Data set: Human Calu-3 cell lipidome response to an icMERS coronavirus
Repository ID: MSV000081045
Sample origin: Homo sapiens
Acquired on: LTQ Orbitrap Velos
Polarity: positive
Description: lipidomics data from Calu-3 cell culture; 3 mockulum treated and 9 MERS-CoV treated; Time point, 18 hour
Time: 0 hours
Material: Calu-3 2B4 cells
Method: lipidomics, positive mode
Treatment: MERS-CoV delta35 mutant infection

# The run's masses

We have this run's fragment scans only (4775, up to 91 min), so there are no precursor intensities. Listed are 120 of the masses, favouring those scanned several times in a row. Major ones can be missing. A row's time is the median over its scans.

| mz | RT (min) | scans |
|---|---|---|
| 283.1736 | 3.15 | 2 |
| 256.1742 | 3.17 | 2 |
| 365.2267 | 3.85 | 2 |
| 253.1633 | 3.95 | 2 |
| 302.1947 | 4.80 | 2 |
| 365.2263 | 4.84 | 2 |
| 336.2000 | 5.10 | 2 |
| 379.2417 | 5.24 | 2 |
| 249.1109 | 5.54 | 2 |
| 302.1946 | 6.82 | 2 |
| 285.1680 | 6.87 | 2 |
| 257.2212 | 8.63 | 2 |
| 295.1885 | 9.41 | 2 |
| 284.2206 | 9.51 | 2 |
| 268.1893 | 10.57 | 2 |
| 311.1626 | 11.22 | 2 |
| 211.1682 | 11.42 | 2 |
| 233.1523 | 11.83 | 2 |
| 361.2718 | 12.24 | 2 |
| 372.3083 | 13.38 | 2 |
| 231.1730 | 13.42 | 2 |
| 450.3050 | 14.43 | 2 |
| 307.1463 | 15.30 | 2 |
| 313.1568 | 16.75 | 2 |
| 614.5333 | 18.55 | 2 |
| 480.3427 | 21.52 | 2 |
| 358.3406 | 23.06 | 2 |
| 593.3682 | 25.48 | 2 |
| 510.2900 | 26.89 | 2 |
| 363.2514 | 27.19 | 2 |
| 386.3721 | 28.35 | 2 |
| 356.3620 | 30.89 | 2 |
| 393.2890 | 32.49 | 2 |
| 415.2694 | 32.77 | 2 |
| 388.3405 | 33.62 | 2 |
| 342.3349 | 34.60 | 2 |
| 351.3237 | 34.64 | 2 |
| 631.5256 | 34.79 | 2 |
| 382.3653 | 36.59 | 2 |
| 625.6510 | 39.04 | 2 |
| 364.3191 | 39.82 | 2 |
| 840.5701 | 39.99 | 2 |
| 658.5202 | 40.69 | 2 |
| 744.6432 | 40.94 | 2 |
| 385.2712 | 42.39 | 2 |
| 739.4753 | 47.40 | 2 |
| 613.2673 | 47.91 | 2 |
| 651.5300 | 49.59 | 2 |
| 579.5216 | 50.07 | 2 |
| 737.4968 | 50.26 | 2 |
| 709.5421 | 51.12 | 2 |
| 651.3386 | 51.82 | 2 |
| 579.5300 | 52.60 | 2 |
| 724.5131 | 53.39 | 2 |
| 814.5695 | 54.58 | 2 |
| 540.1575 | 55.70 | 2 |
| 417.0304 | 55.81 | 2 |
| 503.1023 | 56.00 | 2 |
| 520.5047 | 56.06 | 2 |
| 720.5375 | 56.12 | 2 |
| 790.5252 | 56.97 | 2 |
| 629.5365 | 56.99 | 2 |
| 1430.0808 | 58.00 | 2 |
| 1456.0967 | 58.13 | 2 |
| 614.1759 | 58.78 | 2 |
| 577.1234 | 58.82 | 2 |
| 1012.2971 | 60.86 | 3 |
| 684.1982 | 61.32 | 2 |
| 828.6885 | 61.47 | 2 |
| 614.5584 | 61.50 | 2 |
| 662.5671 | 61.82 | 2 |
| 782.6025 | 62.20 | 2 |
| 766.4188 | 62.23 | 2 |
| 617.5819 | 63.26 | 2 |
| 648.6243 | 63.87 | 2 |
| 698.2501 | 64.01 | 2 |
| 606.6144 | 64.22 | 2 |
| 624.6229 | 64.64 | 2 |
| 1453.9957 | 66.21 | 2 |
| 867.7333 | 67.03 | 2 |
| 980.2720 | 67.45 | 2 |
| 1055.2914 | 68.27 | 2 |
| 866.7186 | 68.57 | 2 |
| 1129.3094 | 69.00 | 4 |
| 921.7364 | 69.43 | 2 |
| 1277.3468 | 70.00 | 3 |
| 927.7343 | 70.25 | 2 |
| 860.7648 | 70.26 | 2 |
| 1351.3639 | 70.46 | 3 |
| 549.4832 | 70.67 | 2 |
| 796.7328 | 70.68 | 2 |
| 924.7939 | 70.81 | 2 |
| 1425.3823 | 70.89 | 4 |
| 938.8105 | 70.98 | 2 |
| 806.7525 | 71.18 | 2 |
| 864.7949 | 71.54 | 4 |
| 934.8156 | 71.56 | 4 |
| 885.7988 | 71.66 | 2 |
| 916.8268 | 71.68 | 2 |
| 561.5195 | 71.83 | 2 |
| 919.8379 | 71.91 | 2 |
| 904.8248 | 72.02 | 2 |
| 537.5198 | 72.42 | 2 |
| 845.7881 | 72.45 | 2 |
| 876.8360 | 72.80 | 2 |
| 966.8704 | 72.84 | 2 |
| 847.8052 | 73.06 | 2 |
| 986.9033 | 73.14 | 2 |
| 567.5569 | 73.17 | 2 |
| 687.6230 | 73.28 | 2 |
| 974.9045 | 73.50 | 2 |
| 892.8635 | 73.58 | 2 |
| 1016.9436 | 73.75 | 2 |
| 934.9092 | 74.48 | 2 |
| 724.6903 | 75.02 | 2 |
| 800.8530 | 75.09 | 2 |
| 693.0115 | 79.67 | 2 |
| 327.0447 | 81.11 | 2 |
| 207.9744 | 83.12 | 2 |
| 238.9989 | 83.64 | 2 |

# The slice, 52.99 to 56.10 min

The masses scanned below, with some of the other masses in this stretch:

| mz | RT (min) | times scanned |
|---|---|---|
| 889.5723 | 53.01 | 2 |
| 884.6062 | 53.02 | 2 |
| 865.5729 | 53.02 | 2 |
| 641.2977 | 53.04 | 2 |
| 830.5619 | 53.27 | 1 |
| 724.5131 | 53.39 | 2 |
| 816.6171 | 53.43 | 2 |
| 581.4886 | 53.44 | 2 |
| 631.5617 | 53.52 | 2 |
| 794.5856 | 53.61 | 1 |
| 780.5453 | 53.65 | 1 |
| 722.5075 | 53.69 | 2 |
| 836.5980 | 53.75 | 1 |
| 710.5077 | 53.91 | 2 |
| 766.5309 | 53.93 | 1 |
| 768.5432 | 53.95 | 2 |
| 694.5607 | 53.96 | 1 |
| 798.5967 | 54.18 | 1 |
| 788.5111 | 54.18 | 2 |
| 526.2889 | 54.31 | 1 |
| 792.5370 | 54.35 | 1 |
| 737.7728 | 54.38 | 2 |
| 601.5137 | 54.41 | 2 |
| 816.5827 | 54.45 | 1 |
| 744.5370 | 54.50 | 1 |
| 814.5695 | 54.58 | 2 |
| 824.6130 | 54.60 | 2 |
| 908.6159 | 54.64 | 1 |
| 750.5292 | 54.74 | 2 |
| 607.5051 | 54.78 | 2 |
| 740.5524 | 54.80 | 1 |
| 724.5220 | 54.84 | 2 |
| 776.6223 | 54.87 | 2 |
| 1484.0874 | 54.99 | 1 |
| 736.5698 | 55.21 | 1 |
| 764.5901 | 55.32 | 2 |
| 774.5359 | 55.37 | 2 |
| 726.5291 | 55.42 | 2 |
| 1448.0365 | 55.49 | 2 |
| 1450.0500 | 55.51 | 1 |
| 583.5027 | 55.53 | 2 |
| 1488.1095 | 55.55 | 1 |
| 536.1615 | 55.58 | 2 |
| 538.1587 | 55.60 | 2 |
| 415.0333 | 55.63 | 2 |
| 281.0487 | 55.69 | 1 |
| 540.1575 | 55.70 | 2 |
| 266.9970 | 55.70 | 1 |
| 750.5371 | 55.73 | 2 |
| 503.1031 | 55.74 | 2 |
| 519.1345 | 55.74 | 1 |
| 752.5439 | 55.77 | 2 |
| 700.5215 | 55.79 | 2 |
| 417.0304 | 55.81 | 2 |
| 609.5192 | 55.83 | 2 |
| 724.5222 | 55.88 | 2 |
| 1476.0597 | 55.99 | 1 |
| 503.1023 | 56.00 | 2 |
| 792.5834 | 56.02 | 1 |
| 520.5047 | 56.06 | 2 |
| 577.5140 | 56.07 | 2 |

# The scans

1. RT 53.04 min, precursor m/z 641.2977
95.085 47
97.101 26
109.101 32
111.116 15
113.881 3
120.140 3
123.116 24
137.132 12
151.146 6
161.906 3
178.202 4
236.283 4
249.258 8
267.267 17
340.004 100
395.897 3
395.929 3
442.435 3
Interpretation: Small ions: 137.132 C10H17+, 123.116 C9H15+, 111.116 C8H15+, 109.101 C8H13+, 97.101 C7H13+, 95.085 C7H11+. Formula: undetermined. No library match.

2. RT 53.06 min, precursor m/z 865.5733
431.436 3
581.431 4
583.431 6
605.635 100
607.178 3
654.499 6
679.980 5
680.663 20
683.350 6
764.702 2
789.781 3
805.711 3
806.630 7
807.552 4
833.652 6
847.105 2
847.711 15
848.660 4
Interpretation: Ion formula probably C45H86O13P+. Another ion of the same compound would help confirm this. Much of the strong signal is not assigned to this ion.

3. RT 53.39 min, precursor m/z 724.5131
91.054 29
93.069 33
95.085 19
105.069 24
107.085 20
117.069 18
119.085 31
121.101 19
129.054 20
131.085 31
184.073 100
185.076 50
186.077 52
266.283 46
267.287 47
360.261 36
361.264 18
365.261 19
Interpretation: Ion formula probably C41H73NO7P+. What was isolated is the M+2 isotope of that ion.

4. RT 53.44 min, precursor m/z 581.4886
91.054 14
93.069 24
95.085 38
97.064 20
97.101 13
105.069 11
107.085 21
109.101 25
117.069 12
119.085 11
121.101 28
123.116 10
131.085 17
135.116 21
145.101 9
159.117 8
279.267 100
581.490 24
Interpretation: Ion formula probably C39H65O3+.
Annotated peaks:
- 91.054 C7H7+
- 93.069 C7H9+
- 95.085 C7H11+
- 97.064 C6H9O+
- 97.101 C7H13+
- 105.069 C8H9+
- 107.085 C8H11+
- 109.101 C8H13+
- 117.069 C9H9+
- 119.085 C9H11+
- 121.101 C9H13+
- 123.116 C9H15+
- 131.085 C10H11+
- 135.116 C10H15+
- 145.101 C11H13+
- 159.117 C12H15+
- 279.267 C19H35O+
- 581.490 C39H65O3+ (precursor)

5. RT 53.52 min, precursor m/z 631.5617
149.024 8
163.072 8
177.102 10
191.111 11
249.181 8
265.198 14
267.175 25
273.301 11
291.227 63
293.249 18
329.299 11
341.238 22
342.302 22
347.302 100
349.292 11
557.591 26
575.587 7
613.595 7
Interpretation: Ion formula probably C41H75O4+. This scan alone may not settle the call.

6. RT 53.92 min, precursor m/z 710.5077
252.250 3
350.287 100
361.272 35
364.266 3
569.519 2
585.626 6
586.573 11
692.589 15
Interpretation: Ion formula C40H73NO7P+; adduct and structure open. This scan alone may not settle the call.

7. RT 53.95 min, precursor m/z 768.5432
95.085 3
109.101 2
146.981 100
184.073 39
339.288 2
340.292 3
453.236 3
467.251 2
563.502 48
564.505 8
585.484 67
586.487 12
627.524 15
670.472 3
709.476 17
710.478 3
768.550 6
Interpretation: Ion formula probably C41H80NNaO8P+. Class: Glycerophospholipids.
Annotated peaks:
- 146.981 C2H5NaO4P+
- 709.476 C38H71NaO8P+ (C3H9N lost)
- 768.550 C41H80NNaO8P+ (precursor)

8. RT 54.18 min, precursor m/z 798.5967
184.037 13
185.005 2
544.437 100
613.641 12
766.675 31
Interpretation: Ion formula probably C45H85NO8P+.
Annotated peaks:
- 184.037 C4H11NO5P+
- 544.437 C34H58NO4+

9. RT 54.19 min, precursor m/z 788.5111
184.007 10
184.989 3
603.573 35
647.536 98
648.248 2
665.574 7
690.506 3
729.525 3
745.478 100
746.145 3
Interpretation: Ion formula probably C43H76NNaO8P+. This scan alone may not settle the call.

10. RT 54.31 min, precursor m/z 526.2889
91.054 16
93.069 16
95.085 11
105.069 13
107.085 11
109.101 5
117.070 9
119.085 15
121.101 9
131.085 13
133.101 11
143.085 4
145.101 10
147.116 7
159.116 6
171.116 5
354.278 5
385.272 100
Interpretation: LPE 22:6, C27H44NO7P, [M+H]+; lysophosphatidylethanolamine by its class-specific fragments.
Annotated peaks:
- 91.054 C7H7+
- 93.069 C7H9+
- 95.085 C7H11+
- 105.069 C8H9+
- 107.085 C8H11+
- 109.101 C8H13+
- 117.070 C9H9+
- 119.085 C9H11+
- 121.101 C9H13+
- 131.085 C10H11+
- 133.101 C10H13+
- 143.085 C11H11+
- 145.101 C11H13+
- 147.116 C11H15+
- 159.116 C12H15+
- 171.116 C13H15+
- 354.278 C24H36NO+
- 385.272 C25H37O3+

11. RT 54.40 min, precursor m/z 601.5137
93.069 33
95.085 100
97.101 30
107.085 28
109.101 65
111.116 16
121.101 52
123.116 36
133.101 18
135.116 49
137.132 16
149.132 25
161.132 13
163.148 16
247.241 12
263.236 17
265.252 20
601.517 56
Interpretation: C39H69O4+; most likely C39H70O5 as [M+H-H2O]+. No structure assigned.
Annotated peaks:
- 93.069 C7H9+
- 95.085 C7H11+
- 97.101 C7H13+
- 107.085 C8H11+
- 109.101 C8H13+
- 111.116 C8H15+
- 121.101 C9H13+
- 123.116 C9H15+
- 133.101 C10H13+
- 135.116 C10H15+
- 137.132 C10H17+
- 149.132 C11H17+
- 161.132 C12H17+
- 163.148 C12H19+
- 247.241 C18H31+
- 263.236 C18H31O+
- 265.252 C18H33O+
- 601.517 C39H69O4+ (precursor)

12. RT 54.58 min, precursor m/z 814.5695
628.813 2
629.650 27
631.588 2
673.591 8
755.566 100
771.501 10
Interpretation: Ion formula probably C46H82NNaO7P+. This scan alone may not settle the call.

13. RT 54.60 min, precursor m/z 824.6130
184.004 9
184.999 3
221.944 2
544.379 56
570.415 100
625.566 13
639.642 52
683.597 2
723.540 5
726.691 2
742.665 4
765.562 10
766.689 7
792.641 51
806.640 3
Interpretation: Ion formula C47H87NO8P+; adduct and structure open. This scan alone may not settle the call.

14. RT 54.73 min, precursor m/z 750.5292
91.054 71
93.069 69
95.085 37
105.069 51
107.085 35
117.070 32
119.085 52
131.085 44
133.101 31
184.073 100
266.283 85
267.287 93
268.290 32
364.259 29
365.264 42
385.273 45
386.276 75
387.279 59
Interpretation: Small ions: 133.101 C10H13+, 131.085 C10H11+, 119.085 C9H11+, 117.070 C9H9+, 107.085 C8H11+, 105.069 C8H9+, 95.085 C7H11+, 93.069 C7H9+, 91.054 C7H7+. Often a marker: 91.054 (benzyl or tropylium); isomers are possible. Formula: undetermined. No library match.

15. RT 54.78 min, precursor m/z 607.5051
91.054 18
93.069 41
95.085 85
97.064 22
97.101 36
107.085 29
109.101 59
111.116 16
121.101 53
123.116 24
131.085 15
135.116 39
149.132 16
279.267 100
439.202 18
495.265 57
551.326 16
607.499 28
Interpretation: Ion formula probably C41H67O3+.
Annotated peaks:
- 91.054 C7H7+
- 93.069 C7H9+
- 95.085 C7H11+
- 97.064 C6H9O+
- 97.101 C7H13+
- 107.085 C8H11+
- 109.101 C8H13+
- 111.116 C8H15+
- 121.101 C9H13+
- 123.116 C9H15+
- 131.085 C10H11+
- 135.116 C10H15+
- 149.132 C11H17+
- 279.267 C19H35O+

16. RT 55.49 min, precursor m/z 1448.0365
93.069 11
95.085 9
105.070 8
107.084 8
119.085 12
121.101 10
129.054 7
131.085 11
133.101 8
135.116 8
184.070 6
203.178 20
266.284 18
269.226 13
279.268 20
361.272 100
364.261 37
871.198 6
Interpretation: A weak lead: PE O-36:5, C41H74NO7P, [2M+H]+. Another ion of the same compound would help confirm this.
Annotated peaks:
- 93.069 C7H9+
- 95.085 C7H11+
- 105.070 C8H9+
- 107.084 C8H11+
- 119.085 C9H11+
- 121.101 C9H13+
- 129.054 C6H9O3+
- 131.085 C10H11+
- 133.101 C10H13+
- 135.116 C10H15+
- 203.178 C15H23+
- 266.284 C18H36N+
- 279.268 C19H35O+
- 361.272 C23H37O3+
- 364.261 C18H39NO4P+

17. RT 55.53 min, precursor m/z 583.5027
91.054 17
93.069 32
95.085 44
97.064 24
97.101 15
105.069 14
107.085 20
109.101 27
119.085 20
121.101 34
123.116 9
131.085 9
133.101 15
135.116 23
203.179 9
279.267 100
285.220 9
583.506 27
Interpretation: Ion formula probably C39H67O3+.
Annotated peaks:
- 91.054 C7H7+
- 93.069 C7H9+
- 95.085 C7H11+
- 97.064 C6H9O+
- 97.101 C7H13+
- 105.069 C8H9+
- 107.085 C8H11+
- 109.101 C8H13+
- 119.085 C9H11+
- 121.101 C9H13+
- 123.116 C9H15+
- 131.085 C10H11+
- 133.101 C10H13+
- 135.116 C10H15+
- 203.179 C15H23+
- 279.267 C19H35O+
- 285.220 C20H29O+
- 583.506 C39H67O3+ (precursor)

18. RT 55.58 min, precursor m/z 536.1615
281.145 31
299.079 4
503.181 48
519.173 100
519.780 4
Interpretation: Likely siloxane background ion. This scan alone may not settle the call.

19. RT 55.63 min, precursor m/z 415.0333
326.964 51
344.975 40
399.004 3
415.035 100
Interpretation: Likely inorganic or metal-containing ion.

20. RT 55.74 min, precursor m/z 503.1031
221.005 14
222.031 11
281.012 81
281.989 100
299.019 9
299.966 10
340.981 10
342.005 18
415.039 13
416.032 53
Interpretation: Likely siloxane background ion. This scan alone may not settle the call.

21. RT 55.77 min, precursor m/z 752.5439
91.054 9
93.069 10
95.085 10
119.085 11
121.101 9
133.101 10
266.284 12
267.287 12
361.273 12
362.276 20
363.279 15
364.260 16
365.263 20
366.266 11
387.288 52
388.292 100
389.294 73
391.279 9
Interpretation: Small ions: 133.101 C10H13+, 121.101 C9H13+, 119.085 C9H11+, 95.085 C7H11+, 93.069 C7H9+, 91.054 C7H7+. Formula: undetermined. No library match.

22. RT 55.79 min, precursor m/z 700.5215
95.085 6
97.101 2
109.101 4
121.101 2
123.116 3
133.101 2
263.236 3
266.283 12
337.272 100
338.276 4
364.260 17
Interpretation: C39H74NO7P, seen as [M+H]+: PE O-34:3.
Annotated peaks:
- 95.085 C7H11+
- 97.101 C7H13+
- 109.101 C8H13+
- 121.101 C9H13+
- 123.116 C9H15+
- 133.101 C10H13+
- 263.236 C18H31O+
- 266.283 C18H36N+
- 337.272 C21H37O3+
- 364.260 C18H39NO4P+

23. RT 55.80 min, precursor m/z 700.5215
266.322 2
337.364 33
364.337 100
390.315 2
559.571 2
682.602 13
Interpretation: Ion formula C39H75NO7P+; adduct and structure open. This scan alone may not settle the call.

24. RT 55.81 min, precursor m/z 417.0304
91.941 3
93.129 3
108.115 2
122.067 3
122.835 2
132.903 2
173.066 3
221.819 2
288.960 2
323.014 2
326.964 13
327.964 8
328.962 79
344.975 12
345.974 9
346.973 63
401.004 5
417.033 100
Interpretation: Likely inorganic or metal-containing ion.

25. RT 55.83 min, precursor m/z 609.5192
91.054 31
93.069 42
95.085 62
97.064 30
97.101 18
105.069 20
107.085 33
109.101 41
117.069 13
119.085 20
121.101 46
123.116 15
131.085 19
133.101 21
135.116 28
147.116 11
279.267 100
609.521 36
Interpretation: Candidate ion formulas, none certain: C41H69O3+ 0.81; C36H69N2O5+ 0.17. Top candidate: [M+H]+ of C41H68O3. Under C41H69O3+: peaks explained: 279.267 C19H35O+, 147.116 C11H15+, 135.116 C10H15+, 133.101 C10H13+, 131.085 C10H11+, 123.116 C9H15+, 121.101 C9H13+, 119.085 C9H11+, 117.069 C9H9+, 109.101 C8H13+, 107.085 C8H11+, 105.069 C8H9+, 97.101 C7H13+, 97.064 C6H9O+, 95.085 C7H11+, 93.069 C7H9+, 91.054 C7H7+. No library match.

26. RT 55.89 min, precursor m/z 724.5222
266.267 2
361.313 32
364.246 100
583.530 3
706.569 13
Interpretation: Ion formula probably C41H75NO7P+. This scan alone may not settle the call.
Annotated peaks:
- 364.246 C21H34NO4+

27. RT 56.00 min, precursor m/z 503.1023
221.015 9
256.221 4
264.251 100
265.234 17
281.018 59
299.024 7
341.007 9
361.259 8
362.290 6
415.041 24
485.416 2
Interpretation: Likely siloxane background ion. This scan alone may not settle the call.

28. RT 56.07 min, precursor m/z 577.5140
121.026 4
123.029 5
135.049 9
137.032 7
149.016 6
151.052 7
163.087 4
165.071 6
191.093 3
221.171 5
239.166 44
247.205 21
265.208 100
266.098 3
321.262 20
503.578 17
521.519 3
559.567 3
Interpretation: Ion formula C37H69O4+; adduct and structure open. This scan alone may not settle the call.

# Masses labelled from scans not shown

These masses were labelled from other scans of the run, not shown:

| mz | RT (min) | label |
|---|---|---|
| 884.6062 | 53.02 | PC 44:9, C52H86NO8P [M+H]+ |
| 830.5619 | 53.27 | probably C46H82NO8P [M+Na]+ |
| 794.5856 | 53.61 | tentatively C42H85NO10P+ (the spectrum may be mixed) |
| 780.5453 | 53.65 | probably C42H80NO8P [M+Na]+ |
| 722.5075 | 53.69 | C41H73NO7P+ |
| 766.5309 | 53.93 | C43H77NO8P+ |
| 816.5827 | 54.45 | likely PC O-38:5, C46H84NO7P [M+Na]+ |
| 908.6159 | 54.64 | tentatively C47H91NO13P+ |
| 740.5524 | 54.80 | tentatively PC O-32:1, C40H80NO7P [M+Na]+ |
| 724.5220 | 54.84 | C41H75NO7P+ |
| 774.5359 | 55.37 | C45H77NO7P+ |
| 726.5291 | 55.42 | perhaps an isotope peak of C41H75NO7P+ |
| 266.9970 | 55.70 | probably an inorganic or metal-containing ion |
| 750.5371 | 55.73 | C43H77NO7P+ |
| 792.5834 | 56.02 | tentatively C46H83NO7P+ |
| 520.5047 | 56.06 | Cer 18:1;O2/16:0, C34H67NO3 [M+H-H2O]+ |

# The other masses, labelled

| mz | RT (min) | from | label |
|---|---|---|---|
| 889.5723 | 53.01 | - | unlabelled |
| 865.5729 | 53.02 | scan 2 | tentatively C45H86O13P+ (the spectrum may be mixed) |
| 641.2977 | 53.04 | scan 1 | unlabelled |
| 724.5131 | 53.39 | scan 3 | perhaps an isotope peak of C41H73NO7P+ |
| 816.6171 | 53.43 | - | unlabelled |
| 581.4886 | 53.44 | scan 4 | tentatively C39H65O3+ |
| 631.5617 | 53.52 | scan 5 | tentatively C41H75O4+ |
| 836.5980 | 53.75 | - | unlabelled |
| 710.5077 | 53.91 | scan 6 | probably C40H73NO7P+ |
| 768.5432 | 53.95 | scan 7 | tentatively C41H80NNaO8P+ |
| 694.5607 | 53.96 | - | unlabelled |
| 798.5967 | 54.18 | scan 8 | tentatively C45H85NO8P+ |
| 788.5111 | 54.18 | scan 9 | tentatively C43H76NNaO8P+ |
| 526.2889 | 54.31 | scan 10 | LPE 22:6, C27H44NO7P [M+H]+ |
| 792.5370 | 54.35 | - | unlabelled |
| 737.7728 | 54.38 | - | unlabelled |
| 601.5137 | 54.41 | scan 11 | probably C39H70O5 [M+H-H2O]+ |
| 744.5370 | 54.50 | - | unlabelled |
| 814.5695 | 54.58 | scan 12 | tentatively C46H82NNaO7P+ |
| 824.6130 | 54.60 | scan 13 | probably C47H87NO8P+ |
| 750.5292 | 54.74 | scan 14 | unlabelled |
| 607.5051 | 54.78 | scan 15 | tentatively C41H67O3+ |
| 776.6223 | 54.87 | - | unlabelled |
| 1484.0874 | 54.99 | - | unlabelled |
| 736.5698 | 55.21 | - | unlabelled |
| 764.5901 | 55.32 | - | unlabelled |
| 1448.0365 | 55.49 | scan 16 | tentatively PE O-36:5, C41H74NO7P [2M+H]+ |
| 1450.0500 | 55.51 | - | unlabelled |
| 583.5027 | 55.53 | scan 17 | tentatively C39H67O3+ |
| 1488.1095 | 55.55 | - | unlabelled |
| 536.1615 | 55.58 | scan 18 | probably a siloxane background ion |
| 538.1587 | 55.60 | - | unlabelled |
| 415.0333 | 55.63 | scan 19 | probably an inorganic or metal-containing ion |
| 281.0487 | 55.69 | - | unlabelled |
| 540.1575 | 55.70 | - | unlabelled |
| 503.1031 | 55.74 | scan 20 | probably a siloxane background ion |
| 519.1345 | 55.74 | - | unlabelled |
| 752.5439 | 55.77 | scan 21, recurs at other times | unlabelled (perhaps background, or a peak's tail) |
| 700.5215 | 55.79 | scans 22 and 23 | putatively PE O-34:3, C39H74NO7P [M+H]+ |
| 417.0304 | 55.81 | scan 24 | probably an inorganic or metal-containing ion |
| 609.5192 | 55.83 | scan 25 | unlabelled |
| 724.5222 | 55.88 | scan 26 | tentatively C41H75NO7P+ |
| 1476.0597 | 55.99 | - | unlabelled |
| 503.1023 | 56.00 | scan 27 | probably a siloxane background ion |
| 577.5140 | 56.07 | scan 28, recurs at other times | probably C37H69O4+ (perhaps background, or a peak's tail) |